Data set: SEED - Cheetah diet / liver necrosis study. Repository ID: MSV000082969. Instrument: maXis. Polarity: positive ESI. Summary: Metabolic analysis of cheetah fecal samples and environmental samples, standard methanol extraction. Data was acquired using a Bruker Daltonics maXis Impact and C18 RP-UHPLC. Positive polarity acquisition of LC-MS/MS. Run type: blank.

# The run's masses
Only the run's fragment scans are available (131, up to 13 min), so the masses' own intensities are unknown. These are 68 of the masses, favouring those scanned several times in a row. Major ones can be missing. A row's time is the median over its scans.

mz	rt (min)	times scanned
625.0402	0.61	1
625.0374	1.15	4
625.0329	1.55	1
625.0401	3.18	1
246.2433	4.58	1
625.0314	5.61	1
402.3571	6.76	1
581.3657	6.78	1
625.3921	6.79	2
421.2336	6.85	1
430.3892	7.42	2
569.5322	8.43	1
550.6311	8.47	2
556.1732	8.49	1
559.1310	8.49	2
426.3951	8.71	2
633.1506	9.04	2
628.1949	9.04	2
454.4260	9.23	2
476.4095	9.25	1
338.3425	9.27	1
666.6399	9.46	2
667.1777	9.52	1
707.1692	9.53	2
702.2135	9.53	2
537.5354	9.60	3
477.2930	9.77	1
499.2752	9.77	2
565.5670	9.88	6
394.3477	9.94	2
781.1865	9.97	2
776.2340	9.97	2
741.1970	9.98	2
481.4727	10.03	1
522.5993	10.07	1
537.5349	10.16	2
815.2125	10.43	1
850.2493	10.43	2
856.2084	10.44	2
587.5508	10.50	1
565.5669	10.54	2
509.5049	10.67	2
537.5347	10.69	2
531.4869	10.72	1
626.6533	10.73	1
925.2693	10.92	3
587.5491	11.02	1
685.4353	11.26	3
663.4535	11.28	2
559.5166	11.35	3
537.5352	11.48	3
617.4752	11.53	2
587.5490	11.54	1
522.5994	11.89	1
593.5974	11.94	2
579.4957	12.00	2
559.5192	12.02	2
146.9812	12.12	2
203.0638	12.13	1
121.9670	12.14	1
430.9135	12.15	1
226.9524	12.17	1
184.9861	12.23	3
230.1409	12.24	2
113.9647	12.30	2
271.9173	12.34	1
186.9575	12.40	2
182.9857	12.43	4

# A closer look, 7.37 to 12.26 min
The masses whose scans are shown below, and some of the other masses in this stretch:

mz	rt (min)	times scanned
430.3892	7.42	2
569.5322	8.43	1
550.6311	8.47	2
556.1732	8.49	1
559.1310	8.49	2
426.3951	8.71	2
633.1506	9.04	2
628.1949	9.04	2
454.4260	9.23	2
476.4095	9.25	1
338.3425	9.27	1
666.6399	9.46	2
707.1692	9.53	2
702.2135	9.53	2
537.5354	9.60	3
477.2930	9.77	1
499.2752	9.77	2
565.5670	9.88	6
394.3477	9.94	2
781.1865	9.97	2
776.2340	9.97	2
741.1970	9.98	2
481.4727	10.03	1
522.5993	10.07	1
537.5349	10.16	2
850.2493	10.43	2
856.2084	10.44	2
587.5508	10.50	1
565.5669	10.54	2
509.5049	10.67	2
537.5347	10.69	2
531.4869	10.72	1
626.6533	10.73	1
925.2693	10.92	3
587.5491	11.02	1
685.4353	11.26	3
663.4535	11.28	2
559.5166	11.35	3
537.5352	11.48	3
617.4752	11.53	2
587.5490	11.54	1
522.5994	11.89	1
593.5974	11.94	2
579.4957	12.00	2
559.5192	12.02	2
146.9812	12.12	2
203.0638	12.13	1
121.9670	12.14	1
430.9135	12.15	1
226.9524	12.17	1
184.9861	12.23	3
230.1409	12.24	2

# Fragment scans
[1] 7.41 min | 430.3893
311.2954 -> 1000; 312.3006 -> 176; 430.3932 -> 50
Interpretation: Tentative composition C25H52NO4+.
Ranked candidates: bis(2-hydroxyethyl)-methyl-(2-octadecanoyloxyethyl)azanium, CCCCCCCCCCCCCCCCCC(=O)OCC[N+](C)(CCO)CCO as [M]+: 0.23; 2-(2-prop-2-enoxyethoxy)ethyl octadecanoate, C=CCOCCOCCOC(=O)CCCCCCCCCCCCCCCCC as [M+NH4]+: 0.07; something else: 0.70
Annotated peaks: 311.2954 C20H39O2+; 430.3932 C25H52NO4+ (precursor)

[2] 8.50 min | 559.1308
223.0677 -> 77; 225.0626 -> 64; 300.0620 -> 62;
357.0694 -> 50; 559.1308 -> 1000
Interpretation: Likely siloxane background ion. A better scan would help confirm this.

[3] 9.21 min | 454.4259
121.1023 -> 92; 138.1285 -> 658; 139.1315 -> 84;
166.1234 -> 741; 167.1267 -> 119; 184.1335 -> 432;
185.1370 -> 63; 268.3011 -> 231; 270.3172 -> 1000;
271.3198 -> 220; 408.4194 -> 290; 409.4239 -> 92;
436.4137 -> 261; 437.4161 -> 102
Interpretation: Tentatively 10-(octadecylamino)-10-oxodecanoic acid, CCCCCCCCCCCCCCCCCCNC(=O)CCCCCCCCC(=O)O or a related isomer (C28H55NO3, [M+H]+). Class: Fatty Acyls.
Annotated peaks: 138.1285 C9H16N+; 166.1234 C10H16NO+; 184.1335 C10H18NO2+; 268.3011 C18H38N+; 270.3172 C18H40N+; 408.4194 C27H54NO+ loss of CH2O2; 436.4137 C28H54NO2+ loss of H2O

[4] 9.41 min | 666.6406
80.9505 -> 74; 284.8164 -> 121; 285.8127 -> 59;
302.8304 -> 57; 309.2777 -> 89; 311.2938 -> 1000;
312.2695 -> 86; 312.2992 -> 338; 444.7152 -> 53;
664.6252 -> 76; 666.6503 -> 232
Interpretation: Likely siloxane background ion. A better scan would help confirm this.

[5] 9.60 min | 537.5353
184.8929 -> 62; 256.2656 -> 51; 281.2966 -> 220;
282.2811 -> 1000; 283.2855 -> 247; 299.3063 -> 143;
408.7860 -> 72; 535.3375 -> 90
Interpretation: Ion formula C34H69N2O2+; adduct and structure open. A better scan would help confirm this.

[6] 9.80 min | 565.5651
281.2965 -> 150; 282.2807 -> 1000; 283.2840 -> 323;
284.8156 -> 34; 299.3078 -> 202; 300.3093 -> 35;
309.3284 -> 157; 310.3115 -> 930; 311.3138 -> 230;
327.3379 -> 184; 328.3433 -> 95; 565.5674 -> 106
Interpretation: Likely N-[2-(hexadecanoylamino)ethyl]octadecanamide, CCCCCCCCCCCCCCCCCC(=O)NCCNC(=O)CCCCCCCCCCCCCCC or a close isomer (C36H72N2O2, [M+H]+). Class: Fatty Acyls.
Annotated peaks: 281.2965 C18H37N2+; 282.2807 C18H36NO+; 309.3284 C20H41N2+; 310.3115 C20H40NO+; 327.3379 C20H43N2O+; 565.5674 C36H73N2O2+ (precursor)

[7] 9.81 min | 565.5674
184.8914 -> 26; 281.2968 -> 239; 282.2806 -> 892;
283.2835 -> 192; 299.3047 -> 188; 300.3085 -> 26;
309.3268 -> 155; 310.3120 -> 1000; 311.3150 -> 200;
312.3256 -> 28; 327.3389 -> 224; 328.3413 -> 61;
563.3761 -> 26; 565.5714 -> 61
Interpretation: Likely N-[2-(hexadecanoylamino)ethyl]octadecanamide, CCCCCCCCCCCCCCCCCC(=O)NCCNC(=O)CCCCCCCCCCCCCCC or a close isomer (C36H72N2O2, [M+H]+). Class: Fatty Acyls.
Annotated peaks: 281.2968 C18H37N2+; 282.2806 C18H36NO+; 299.3047 C18H39N2O+; 309.3268 C20H41N2+; 310.3120 C20H40NO+; 327.3389 C20H43N2O+; 565.5714 C36H73N2O2+ (precursor)

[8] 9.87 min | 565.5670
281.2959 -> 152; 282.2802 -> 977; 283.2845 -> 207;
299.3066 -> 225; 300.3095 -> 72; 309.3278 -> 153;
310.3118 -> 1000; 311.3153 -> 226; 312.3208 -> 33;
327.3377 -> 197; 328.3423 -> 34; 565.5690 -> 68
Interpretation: Likely N-[2-(hexadecanoylamino)ethyl]octadecanamide, CCCCCCCCCCCCCCCCCC(=O)NCCNC(=O)CCCCCCCCCCCCCCC or a close isomer (C36H72N2O2, [M+H]+). Class: Fatty Acyls.
Annotated peaks: 281.2959 C18H37N2+; 282.2802 C18H36NO+; 299.3066 C18H39N2O+; 309.3278 C20H41N2+; 310.3118 C20H40NO+; 327.3377 C20H43N2O+; 565.5690 C36H73N2O2+ (precursor)

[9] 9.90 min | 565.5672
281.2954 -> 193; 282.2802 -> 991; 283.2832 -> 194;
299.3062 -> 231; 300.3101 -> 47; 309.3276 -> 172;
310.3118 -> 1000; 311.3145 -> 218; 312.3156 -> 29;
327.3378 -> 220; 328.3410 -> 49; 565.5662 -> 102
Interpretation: Likely N-[2-(hexadecanoylamino)ethyl]octadecanamide, CCCCCCCCCCCCCCCCCC(=O)NCCNC(=O)CCCCCCCCCCCCCCC or a close isomer (C36H72N2O2, [M+H]+). Class: Fatty Acyls.
Annotated peaks: 281.2954 C18H37N2+; 282.2802 C18H36NO+; 299.3062 C18H39N2O+; 309.3276 C20H41N2+; 310.3118 C20H40NO+; 327.3378 C20H43N2O+; 565.5662 C36H73N2O2+ (precursor)

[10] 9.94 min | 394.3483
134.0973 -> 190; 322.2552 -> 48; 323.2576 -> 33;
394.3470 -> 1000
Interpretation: [M+H]+ of C28H43N, probably DODPA, CC(C)(C)CC(C)(C)c1ccc(Nc2ccc(C(C)(C)CC(C)(C)C)cc2)cc1. Class: Benzene and substituted derivatives.
Ranked candidates for C28H43N [M+H]+: DODPA, CC(C)(C)CC(C)(C)c1ccc(Nc2ccc(C(C)(C)CC(C)(C)C)cc2)cc1: 0.71; CCCCCC(C)(C)c1ccc(Nc2ccc(C(C)(C)CCCCC)cc2)cc1: 0.12; CCC(C)(C)C(C)(C)c1ccc(Nc2ccc(C(C)(C)C(C)(C)CC)cc2)cc1: 0.04; something else: 0.13
Annotated peaks: 134.0973 C9H12N+; 394.3470 C28H44N+ (precursor)

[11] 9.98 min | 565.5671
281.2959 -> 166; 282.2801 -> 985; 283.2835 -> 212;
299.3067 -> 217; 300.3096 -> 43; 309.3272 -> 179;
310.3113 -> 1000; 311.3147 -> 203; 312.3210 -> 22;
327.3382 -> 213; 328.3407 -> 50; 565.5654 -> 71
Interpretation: Likely N-[2-(hexadecanoylamino)ethyl]octadecanamide, CCCCCCCCCCCCCCCCCC(=O)NCCNC(=O)CCCCCCCCCCCCCCC or a close isomer (C36H72N2O2, [M+H]+). Class: Fatty Acyls.
Annotated peaks: 281.2959 C18H37N2+; 282.2801 C18H36NO+; 299.3067 C18H39N2O+; 309.3272 C20H41N2+; 310.3113 C20H40NO+; 327.3382 C20H43N2O+; 565.5654 C36H73N2O2+ (precursor)

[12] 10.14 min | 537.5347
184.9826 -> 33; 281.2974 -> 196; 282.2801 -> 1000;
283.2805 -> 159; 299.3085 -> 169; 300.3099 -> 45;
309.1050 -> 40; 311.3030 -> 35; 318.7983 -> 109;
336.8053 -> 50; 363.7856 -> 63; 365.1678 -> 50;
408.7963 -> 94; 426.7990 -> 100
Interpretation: Tentatively N-[2-(hexadecanoylamino)ethyl]hexadecanamide, CCCCCCCCCCCCCCCC(=O)NCCNC(=O)CCCCCCCCCCCCCCC or a related isomer (C34H68N2O2, [M+H]+). Class: Fatty Acyls.
Annotated peaks: 282.2801 C18H36NO+

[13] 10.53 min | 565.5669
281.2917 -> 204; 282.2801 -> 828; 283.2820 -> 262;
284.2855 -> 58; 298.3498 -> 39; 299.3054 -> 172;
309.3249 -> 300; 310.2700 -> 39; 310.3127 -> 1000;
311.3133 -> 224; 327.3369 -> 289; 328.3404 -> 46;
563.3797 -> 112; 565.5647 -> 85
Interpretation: Tentative composition C36H73N2O2+. The call may need more than this one scan.

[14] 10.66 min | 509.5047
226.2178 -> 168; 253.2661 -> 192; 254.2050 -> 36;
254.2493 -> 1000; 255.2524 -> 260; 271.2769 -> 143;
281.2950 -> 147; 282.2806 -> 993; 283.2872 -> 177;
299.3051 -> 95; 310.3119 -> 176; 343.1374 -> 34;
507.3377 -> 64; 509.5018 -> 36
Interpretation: Tentatively N-[2-(tetradecanoylamino)ethyl]hexadecanamide, CCCCCCCCCCCCCCCC(=O)NCCNC(=O)CCCCCCCCCCCCC or a related isomer (C32H64N2O2, [M+H]+). Class: Fatty Acyls.
Annotated peaks: 226.2178 C14H28NO+; 254.2493 C16H32NO+; 281.2950 C18H37N2+; 282.2806 C18H36NO+; 299.3051 C18H39N2O+; 310.3119 C20H40NO+; 509.5018 C32H65N2O2+ (precursor)

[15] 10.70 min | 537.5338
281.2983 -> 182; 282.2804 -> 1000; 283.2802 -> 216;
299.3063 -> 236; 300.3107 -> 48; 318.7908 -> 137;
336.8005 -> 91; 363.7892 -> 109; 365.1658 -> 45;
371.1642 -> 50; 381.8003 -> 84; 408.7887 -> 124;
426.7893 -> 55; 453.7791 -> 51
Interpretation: Tentatively N-[2-(hexadecanoylamino)ethyl]hexadecanamide, CCCCCCCCCCCCCCCC(=O)NCCNC(=O)CCCCCCCCCCCCCCC or a related isomer (C34H68N2O2, [M+H]+). Class: Fatty Acyls.
Annotated peaks: 282.2804 C18H36NO+; 299.3063 C18H39N2O+

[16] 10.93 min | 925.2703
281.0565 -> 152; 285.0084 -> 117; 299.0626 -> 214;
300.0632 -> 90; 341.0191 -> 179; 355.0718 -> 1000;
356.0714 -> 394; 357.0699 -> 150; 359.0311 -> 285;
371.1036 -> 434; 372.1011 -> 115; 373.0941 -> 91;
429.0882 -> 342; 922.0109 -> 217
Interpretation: Likely siloxane background ion.

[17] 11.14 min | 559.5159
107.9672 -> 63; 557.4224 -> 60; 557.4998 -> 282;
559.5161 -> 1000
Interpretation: Likely inorganic or metal-containing ion. A better scan would help confirm this.

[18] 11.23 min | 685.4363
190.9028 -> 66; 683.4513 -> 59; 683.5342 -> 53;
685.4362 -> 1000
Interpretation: Likely siloxane background ion. A better scan would help confirm this.

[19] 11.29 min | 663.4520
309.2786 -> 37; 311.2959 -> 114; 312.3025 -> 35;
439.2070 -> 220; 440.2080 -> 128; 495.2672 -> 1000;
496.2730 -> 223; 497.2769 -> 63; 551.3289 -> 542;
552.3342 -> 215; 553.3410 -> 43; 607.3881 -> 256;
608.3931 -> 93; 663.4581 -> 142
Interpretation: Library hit: Tris(2,4-di-tert-butylphenyl)phosphate; C42H63O4P; [M+H]+; CC(C)(C)c1ccc(OP(=O)(Oc2ccc(C(C)(C)C)cc2C(C)(C)C)Oc2ccc(C(C)(C)C)cc2C(C)(C)C)c(C(C)(C)C)c1. (Organic acids and derivatives / Organic phosphoric acids and derivatives).
Annotated peaks: 495.2672 C30H40O4P+; 551.3289 C34H48O4P+; 607.3881 C38H56O4P+ loss of C4H8; 663.4581 C42H64O4P+ (precursor)

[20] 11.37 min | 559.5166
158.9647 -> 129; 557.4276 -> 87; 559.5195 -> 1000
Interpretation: Likely inorganic or metal-containing ion. A better scan would help confirm this.

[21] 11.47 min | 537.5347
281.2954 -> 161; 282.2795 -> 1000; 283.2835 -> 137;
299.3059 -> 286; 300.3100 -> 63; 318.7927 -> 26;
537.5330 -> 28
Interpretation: Tentatively N-[2-(hexadecanoylamino)ethyl]hexadecanamide, CCCCCCCCCCCCCCCC(=O)NCCNC(=O)CCCCCCCCCCCCCCC or a related isomer (C34H68N2O2, [M+H]+). A better scan would help confirm this.
Annotated peaks: 281.2954 C18H37N2+; 282.2795 C18H36NO+; 299.3059 C18H39N2O+; 537.5330 C34H69N2O2+ (precursor)

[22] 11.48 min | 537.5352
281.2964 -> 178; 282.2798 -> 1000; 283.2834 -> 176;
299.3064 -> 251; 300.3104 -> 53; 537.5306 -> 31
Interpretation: Tentatively N-[2-(hexadecanoylamino)ethyl]hexadecanamide, CCCCCCCCCCCCCCCC(=O)NCCNC(=O)CCCCCCCCCCCCCCC or a related isomer (C34H68N2O2, [M+H]+). Class: Fatty Acyls.
Annotated peaks: 281.2964 C18H37N2+; 282.2798 C18H36NO+; 299.3064 C18H39N2O+; 537.5306 C34H69N2O2+ (precursor)

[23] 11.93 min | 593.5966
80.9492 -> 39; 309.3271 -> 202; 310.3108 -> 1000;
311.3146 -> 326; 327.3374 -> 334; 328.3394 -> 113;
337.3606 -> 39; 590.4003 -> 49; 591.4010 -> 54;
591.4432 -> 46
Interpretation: Likely CCCCCCCCCCCCCCCCCC(=O)NCCNC(=O)CCCCCCCCCCCCCCCCC or a close isomer (C38H76N2O2, [M+H]+). Class: Fatty Acyls.
Annotated peaks: 309.3271 C20H41N2+; 310.3108 C20H40NO+; 327.3374 C20H43N2O+

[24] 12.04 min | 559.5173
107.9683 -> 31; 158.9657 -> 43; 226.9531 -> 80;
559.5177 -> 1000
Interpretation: Likely inorganic or metal-containing ion.

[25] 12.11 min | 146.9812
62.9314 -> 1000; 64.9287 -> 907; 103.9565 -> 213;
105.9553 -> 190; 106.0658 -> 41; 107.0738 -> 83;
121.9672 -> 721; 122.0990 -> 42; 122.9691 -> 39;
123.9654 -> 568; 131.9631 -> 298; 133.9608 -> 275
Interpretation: Likely inorganic or metal-containing ion.

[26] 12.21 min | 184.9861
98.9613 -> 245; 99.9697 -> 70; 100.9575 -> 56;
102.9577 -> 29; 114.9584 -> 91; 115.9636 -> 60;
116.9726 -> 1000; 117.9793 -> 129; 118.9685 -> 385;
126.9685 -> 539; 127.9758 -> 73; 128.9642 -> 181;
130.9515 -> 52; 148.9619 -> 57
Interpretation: Likely inorganic or metal-containing ion.

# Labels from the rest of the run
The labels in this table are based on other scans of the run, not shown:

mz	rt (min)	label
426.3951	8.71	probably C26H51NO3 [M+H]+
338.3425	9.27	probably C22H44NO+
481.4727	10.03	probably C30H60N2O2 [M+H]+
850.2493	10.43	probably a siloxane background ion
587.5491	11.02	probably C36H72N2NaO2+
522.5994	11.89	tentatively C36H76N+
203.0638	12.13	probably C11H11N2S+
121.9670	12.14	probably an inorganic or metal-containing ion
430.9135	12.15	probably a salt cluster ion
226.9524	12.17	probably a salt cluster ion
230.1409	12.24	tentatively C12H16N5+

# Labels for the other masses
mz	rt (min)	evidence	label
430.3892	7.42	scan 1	tentatively C25H52NO4+
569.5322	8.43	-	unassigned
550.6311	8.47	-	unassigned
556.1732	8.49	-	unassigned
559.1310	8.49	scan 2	probably a siloxane background ion
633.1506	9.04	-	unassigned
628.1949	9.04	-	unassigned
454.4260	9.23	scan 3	tentatively 10-(octadecylamino)-10-oxodecanoic acid or an isomer, C28H55NO3 [M+H]+, usually a lab contaminant
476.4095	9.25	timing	probably [M+Na]+ of the molecule that gives 454.4260 (tentatively 10-(octadecylamino)-10-oxodecanoic acid or an isomer), usually a lab contaminant
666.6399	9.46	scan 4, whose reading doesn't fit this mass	unassigned
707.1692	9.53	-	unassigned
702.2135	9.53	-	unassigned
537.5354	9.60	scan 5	probably C34H69N2O2+
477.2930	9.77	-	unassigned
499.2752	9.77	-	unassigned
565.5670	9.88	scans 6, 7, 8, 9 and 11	likely N-[2-(hexadecanoylamino)ethyl]octadecanamide or an isomer, C36H72N2O2 [M+H]+, usually a lab contaminant
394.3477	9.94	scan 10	likely DODPA, C28H43N [M+H]+, usually a lab contaminant
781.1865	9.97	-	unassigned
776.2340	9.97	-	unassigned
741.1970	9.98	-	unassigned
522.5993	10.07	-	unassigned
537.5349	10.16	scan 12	tentatively N-[2-(hexadecanoylamino)ethyl]hexadecanamide or an isomer, C34H68N2O2 [M+H]+, usually a lab contaminant
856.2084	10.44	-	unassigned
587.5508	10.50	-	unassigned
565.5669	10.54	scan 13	tentatively C36H73N2O2+
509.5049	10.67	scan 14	tentatively N-[2-(tetradecanoylamino)ethyl]hexadecanamide or an isomer, C32H64N2O2 [M+H]+, usually a lab contaminant
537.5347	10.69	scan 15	tentatively N-[2-(hexadecanoylamino)ethyl]hexadecanamide or an isomer, C34H68N2O2 [M+H]+, usually a lab contaminant
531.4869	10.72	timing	probably [M+Na]+ of the molecule that gives 509.5049 (C32H64N2O2), usually a lab contaminant
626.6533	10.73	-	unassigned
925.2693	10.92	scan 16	probably a siloxane background ion
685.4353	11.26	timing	probably [M+Na]+ of the molecule that gives 663.4535 (putatively Tris(2,4-di-tert-butylphenyl)phosphate), usually a lab contaminant
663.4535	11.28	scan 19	putatively Tris(2,4-di-tert-butylphenyl)phosphate, C42H63O4P [M+H]+, usually a lab contaminant
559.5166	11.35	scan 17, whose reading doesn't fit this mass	unassigned
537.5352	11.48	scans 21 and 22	tentatively N-[2-(hexadecanoylamino)ethyl]hexadecanamide or an isomer, C34H68N2O2 [M+H]+, usually a lab contaminant
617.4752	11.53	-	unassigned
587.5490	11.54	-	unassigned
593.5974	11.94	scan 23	likely CCCCCCCCCCCCCCCCCC(=O)NCCNC(=O)CCCCCCCCCCCCCCCCC or an isomer, C38H76N2O2 [M+H]+, usually a lab contaminant
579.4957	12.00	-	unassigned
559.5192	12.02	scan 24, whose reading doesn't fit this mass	unassigned
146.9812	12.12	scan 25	probably an inorganic or metal-containing ion
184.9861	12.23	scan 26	probably an inorganic or metal-containing ion

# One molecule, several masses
- At 9.23 min, 2 masses probably come from one molecule, tentatively 10-(octadecylamino)-10-oxodecanoic acid or an isomer (C28H55NO3), usually a lab contaminant: 454.4260 [M+H]+ and 476.4095 [M+Na]+.
- At 10.67 min, 2 masses probably come from one molecule, tentatively N-[2-(tetradecanoylamino)ethyl]hexadecanamide or an isomer (C32H64N2O2), usually a lab contaminant: 509.5049 [M+H]+ and 531.4869 [M+Na]+.
- At 11.28 min, 2 masses probably come from one molecule, putatively Tris(2,4-di-tert-butylphenyl)phosphate (C42H63O4P), usually a lab contaminant: 663.4535 [M+H]+ and 685.4353 [M+Na]+.